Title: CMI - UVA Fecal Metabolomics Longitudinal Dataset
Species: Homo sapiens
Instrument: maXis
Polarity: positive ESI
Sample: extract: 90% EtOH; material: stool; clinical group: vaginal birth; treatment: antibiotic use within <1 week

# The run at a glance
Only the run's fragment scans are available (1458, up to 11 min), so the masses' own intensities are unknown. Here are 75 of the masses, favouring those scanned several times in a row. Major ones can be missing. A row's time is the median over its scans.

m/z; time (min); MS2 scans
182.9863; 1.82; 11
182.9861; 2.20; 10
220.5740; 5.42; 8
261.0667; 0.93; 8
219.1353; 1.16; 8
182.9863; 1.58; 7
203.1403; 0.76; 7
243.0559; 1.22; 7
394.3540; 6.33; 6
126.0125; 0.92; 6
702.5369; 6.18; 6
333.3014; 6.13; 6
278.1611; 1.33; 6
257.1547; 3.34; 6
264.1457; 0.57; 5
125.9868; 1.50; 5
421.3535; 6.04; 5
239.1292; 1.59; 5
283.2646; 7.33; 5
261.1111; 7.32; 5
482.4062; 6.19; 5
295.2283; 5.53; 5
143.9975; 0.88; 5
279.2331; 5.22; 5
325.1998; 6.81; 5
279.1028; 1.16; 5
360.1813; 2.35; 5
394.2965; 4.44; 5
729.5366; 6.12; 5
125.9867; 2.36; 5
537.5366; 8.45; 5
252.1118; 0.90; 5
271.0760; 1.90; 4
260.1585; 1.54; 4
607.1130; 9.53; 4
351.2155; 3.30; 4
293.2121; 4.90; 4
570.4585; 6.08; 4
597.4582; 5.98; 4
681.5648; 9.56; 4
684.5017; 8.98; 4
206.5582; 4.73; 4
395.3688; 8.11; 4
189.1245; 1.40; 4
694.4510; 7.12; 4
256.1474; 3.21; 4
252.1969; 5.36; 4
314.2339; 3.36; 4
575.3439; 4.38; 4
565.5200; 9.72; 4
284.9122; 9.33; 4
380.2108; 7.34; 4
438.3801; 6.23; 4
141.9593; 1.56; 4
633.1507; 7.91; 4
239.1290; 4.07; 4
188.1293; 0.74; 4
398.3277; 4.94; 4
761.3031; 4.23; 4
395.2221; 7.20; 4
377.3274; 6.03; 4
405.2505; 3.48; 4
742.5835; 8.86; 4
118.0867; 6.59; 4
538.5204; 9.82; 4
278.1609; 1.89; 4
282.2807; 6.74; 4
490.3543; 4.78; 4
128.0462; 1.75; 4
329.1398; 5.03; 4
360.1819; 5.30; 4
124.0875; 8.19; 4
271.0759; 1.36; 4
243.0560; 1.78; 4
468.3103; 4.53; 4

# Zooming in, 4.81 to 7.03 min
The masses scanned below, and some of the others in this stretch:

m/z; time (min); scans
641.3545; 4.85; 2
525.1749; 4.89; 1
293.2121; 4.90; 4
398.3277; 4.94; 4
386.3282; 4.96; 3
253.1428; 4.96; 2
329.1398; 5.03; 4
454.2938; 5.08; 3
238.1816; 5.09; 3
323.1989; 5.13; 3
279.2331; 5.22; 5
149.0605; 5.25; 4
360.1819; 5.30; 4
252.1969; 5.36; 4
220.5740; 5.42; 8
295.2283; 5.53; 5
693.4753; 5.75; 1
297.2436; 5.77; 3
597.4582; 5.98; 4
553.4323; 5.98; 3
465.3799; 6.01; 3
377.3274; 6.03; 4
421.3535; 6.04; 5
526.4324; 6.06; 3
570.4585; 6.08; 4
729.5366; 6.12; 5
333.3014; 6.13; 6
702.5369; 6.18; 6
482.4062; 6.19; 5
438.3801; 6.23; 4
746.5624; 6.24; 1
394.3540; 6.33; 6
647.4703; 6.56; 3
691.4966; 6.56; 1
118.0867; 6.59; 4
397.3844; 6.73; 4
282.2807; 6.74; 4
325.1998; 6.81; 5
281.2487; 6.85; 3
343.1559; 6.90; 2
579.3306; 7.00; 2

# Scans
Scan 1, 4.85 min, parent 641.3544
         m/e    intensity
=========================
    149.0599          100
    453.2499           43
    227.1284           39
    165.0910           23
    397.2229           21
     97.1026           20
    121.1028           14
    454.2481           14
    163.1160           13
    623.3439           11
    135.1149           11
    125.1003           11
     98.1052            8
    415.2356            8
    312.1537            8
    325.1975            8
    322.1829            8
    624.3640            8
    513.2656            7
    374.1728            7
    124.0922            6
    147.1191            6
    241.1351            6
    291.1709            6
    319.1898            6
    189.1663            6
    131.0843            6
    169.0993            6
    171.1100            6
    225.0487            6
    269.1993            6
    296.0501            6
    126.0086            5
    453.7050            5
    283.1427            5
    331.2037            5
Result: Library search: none. No formula scored well. Precursor loses H2O to 623.3439. Low-mass fragments fit 97.1026 C7H13+.

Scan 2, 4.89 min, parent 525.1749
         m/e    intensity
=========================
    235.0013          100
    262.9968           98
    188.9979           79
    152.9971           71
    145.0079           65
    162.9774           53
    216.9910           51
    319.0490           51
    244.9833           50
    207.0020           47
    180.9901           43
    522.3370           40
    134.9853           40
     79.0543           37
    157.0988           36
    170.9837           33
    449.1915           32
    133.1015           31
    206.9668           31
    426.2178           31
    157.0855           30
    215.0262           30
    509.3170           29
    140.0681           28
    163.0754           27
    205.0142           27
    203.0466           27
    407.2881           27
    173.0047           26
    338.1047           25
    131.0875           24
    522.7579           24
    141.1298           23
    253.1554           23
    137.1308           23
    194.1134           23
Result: Composition C26H30NaO10+; not identified further. This ion alone may not settle the call.

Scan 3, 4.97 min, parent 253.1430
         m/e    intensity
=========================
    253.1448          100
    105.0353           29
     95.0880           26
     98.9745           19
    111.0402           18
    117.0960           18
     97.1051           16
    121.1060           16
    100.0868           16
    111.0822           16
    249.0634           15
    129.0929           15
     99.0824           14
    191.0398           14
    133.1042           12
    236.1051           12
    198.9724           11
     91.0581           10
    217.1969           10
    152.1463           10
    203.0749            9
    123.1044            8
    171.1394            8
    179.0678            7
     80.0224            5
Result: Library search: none. No formula scored well. Low-mass fragments fit 171.1394 C10H19O2+, 100.0868 C4H10N3+.

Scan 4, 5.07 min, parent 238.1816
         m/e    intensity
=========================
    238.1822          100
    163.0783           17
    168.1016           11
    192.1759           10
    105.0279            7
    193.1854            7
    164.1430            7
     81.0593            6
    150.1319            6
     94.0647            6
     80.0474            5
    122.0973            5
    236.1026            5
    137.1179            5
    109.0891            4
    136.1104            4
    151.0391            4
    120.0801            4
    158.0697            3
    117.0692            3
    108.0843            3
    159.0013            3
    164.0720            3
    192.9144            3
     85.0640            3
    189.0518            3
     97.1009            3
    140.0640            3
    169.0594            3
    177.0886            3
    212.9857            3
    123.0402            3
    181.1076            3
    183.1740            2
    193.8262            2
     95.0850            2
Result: Ion formula probably C14H24NO2+.

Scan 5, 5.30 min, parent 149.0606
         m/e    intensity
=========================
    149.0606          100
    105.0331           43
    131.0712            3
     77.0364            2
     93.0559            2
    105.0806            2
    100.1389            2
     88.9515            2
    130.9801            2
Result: [M+H]+ of C9H8O2; best candidate, uncertain: Cinnamic acid, O=C(O)C=Cc1ccccc1. Confidence 0.61.
Annotated peaks: 105.0331 C7H5O+ (C2H4O lost); 149.0606 C9H9O2+ precursor
Candidates for C9H8O2 [M+H]+, with the chance of each: Cinnamic acid, O=C(O)C=Cc1ccccc1 (61%); Vinyl benzoate, C=COC(=O)c1ccccc1 (11%); other (28%)

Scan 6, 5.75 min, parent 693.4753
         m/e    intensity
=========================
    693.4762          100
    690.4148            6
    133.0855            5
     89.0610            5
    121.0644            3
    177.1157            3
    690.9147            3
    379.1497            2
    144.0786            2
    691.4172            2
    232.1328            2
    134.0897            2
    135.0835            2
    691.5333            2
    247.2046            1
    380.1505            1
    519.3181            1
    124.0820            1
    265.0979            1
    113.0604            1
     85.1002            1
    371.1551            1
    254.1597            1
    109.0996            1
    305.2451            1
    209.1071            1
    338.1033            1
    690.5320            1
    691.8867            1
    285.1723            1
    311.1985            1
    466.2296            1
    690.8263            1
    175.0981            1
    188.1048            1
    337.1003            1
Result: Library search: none. No formula scored well. Low-mass fragments fit 113.0604 C6H9O2+, 89.0610 C4H9O2+. Often a marker: 89.0610 (polyethylene glycol unit); isomers are possible.

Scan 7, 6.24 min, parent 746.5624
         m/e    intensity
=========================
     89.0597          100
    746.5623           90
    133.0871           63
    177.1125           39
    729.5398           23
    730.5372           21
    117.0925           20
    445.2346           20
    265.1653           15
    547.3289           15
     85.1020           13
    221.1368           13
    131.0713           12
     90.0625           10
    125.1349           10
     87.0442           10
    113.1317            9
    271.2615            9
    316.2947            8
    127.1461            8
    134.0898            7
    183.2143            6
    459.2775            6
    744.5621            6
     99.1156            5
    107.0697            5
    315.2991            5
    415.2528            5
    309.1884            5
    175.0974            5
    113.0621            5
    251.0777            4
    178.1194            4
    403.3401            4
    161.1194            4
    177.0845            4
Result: Ion formula probably C37H80NO13+. Confidence 0.75.
Annotated peaks: 85.1020 C6H13+; 87.0442 C4H7O2+; 89.0597 C4H9O2+; 117.0925 C6H13O2+; 131.0713 C6H11O3+; 133.0871 C6H13O3+; 175.0974 C8H15O4+; 177.1125 C8H17O4+; 251.0777 C9H15O8+; 265.1653 C12H25O6+; 403.3401 C30H43+; 729.5398 C37H77O13+ (NH3 lost); 730.5372 C36H76NO13+ (CH4 lost); 746.5623 C37H80NO13+ precursor

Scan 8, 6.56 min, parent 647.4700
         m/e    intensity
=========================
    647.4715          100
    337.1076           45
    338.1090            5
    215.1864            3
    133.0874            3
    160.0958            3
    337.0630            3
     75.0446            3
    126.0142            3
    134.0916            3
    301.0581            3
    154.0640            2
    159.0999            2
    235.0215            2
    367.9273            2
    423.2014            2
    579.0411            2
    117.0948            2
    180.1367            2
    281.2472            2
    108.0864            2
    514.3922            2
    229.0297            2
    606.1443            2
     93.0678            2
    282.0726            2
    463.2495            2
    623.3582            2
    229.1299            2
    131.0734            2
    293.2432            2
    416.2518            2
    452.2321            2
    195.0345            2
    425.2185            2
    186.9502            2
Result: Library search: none. No formula scored well. Low-mass fragments fit 133.0874 C6H13O3+, 75.0446 C3H7O2+.

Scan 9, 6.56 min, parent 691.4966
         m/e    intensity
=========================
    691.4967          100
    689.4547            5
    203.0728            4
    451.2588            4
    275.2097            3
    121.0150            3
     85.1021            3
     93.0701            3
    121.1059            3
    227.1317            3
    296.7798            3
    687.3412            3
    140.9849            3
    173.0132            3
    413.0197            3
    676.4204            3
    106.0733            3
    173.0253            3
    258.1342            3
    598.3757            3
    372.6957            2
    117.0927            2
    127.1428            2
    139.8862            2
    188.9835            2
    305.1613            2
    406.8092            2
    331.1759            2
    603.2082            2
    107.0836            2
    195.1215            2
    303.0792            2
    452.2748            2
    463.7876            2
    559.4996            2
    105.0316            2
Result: Ion formula probably C42H68NaO6+. A better scan would help confirm this.

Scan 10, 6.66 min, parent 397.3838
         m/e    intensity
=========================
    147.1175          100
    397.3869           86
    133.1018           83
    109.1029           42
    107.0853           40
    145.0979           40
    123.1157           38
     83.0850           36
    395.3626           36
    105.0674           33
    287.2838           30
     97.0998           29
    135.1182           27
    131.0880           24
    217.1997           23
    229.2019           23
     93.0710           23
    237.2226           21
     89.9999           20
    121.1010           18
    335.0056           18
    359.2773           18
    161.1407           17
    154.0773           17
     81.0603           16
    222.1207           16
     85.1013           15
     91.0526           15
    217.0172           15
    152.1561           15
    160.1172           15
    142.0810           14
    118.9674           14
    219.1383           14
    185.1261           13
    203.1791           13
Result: Composition C29H49+; not identified further. Some main peaks are unassigned, so the spectrum may be mixed.

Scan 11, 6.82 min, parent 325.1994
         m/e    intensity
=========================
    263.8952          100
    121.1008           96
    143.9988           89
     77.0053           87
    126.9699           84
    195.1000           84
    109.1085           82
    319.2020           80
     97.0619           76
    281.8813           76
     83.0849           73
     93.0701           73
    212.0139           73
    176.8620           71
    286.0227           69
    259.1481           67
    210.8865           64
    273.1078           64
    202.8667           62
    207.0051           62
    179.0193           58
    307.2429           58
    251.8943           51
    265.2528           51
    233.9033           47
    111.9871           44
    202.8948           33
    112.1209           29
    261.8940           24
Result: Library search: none. No formula scored well. Low-mass fragments fit 121.1008 C9H13+, 93.0701 C7H9+, 83.0849 C6H11+.

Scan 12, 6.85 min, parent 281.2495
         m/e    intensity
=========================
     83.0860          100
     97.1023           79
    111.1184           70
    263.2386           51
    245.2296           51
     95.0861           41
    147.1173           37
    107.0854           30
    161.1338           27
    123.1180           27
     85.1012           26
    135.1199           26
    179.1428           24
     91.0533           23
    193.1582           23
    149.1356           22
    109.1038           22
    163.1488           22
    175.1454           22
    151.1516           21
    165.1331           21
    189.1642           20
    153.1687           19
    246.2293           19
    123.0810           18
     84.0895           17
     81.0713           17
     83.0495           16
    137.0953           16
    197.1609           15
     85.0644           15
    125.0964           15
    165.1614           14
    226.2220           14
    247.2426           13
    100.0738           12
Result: Ion C18H33O2+, likely [M+H]+ of C18H32O2; structure open.

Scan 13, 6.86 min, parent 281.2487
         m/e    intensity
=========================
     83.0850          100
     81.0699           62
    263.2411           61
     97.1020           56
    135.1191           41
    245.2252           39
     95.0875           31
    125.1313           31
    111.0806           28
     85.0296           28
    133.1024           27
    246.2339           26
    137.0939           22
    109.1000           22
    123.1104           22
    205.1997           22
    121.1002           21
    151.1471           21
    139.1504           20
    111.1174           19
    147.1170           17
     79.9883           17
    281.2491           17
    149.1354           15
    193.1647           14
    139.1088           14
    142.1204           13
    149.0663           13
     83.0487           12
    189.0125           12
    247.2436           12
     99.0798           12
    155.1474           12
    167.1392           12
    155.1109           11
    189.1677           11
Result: Composition C18H33O2+; not identified further.

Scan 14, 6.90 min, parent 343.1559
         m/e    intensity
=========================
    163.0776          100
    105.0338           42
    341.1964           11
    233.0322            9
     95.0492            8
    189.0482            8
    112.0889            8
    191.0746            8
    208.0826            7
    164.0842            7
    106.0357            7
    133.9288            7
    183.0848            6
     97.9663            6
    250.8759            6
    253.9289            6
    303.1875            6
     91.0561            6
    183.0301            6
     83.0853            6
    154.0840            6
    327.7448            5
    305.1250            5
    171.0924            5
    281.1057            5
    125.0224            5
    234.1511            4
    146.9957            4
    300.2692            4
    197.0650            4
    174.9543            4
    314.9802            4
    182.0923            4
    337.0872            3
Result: Ion formula probably C20H23O5+. Some main peaks are unassigned, so the spectrum may be mixed.

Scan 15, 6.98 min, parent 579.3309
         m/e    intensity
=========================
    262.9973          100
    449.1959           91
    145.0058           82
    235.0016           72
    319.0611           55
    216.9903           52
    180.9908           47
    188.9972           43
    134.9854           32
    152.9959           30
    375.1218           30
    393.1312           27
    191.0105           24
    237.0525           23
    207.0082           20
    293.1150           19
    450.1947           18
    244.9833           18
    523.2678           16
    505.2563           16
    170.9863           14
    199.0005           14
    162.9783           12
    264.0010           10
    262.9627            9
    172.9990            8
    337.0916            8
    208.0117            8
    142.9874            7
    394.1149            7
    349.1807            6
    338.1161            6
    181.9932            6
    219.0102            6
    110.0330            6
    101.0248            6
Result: Ion formula probably C28H52O10P+. Confidence 0.67.
Annotated peaks: 134.9854 C3H4O4P+; 145.0058 C5H6O3P+; 152.9959 C3H6O5P+; 180.9908 C4H6O6P+; 191.0105 C6H8O5P+; 199.0005 C4H8O7P+; 216.9903 C7H6O6P+; 235.0016 C7H8O7P+; 237.0525 C8H14O6P+; 293.1150 C12H22O6P+; 349.1807 C16H30O6P+; 393.1312 C16H26O9P+; 449.1959 C20H34O9P+; 505.2563 C24H42O9P+ (C4H10O lost); 523.2678 C24H44O10P+ (C4H8 lost)

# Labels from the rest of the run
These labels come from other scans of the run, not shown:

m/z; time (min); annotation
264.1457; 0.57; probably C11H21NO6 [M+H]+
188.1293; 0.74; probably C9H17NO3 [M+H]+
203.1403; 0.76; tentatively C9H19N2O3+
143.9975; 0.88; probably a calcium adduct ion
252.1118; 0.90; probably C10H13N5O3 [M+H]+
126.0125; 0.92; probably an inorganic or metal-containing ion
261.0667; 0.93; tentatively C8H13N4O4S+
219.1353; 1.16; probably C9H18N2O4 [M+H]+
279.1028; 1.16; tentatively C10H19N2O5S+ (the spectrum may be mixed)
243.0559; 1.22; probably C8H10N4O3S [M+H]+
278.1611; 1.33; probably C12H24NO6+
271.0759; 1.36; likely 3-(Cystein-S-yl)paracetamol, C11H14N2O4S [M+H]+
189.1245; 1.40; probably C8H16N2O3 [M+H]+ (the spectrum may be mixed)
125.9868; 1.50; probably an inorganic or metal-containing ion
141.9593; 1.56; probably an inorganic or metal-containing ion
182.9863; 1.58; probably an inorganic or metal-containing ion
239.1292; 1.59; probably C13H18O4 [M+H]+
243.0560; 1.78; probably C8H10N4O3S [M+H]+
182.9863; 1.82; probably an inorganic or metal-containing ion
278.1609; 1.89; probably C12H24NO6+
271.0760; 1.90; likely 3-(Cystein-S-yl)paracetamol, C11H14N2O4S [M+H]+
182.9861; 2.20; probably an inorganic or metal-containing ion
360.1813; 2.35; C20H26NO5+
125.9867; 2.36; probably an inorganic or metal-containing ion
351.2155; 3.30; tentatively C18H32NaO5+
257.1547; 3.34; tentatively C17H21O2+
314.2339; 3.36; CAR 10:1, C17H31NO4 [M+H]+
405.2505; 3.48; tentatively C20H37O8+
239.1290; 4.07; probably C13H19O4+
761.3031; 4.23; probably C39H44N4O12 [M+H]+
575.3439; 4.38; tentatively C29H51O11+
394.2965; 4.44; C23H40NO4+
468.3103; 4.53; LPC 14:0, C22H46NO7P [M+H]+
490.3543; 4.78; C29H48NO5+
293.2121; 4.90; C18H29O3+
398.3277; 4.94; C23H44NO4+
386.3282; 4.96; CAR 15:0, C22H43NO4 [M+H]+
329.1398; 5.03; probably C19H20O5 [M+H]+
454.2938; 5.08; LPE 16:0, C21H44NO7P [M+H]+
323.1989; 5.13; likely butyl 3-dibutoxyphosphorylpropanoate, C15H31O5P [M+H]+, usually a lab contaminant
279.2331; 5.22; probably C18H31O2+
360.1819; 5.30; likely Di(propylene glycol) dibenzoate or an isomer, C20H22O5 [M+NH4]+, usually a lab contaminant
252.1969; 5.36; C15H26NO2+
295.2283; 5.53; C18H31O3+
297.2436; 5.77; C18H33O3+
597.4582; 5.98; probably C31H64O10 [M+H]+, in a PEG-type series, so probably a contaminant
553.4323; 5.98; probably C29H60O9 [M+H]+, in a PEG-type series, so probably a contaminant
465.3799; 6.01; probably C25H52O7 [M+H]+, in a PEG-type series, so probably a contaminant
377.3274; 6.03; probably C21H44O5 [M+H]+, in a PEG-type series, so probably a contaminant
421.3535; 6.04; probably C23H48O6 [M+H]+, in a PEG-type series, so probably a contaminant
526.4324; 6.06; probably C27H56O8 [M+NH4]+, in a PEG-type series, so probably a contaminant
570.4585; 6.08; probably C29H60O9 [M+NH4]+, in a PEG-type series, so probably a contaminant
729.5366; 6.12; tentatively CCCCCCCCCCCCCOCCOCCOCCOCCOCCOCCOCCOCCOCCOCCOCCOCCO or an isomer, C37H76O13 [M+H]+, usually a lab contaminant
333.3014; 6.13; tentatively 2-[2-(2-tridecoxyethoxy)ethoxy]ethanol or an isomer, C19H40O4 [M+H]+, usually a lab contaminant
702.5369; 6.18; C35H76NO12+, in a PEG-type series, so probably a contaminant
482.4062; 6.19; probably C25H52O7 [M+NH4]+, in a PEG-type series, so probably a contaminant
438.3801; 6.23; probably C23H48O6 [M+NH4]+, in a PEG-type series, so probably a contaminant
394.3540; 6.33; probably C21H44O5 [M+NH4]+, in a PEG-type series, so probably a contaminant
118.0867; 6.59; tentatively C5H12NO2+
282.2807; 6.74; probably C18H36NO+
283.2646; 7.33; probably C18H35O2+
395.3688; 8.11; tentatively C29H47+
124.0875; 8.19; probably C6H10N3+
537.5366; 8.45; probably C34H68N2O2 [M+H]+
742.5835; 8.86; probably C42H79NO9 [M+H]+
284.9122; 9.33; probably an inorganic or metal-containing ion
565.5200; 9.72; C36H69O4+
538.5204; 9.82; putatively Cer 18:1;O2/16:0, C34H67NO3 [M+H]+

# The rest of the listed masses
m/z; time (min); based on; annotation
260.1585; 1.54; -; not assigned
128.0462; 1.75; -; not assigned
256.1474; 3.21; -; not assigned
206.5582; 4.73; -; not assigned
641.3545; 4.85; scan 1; not assigned
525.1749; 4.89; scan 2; probably C26H30NaO10+
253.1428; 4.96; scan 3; not assigned
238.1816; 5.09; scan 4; tentatively C14H24NO2+
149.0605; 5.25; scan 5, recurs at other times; tentatively Cinnamic acid, C9H8O2 [M+H]+ (perhaps background, or a peak's tail)
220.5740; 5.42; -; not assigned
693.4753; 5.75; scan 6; not assigned
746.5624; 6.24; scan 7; tentatively C37H80NO13+, in a PEG-type series, so probably a contaminant
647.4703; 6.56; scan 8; not assigned
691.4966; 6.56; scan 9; tentatively C42H68NaO6+
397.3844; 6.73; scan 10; probably C29H49+ (the spectrum may be mixed)
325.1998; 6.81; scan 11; not assigned
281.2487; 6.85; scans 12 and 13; probably C18H32O2 [M+H]+
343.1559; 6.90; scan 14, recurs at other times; tentatively C20H23O5+ (the spectrum may be mixed) (perhaps background, or a peak's tail)
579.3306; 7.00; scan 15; tentatively C28H52O10P+
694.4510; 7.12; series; probably a PEG-type polymer or detergent, in a series with steps of C2H4O
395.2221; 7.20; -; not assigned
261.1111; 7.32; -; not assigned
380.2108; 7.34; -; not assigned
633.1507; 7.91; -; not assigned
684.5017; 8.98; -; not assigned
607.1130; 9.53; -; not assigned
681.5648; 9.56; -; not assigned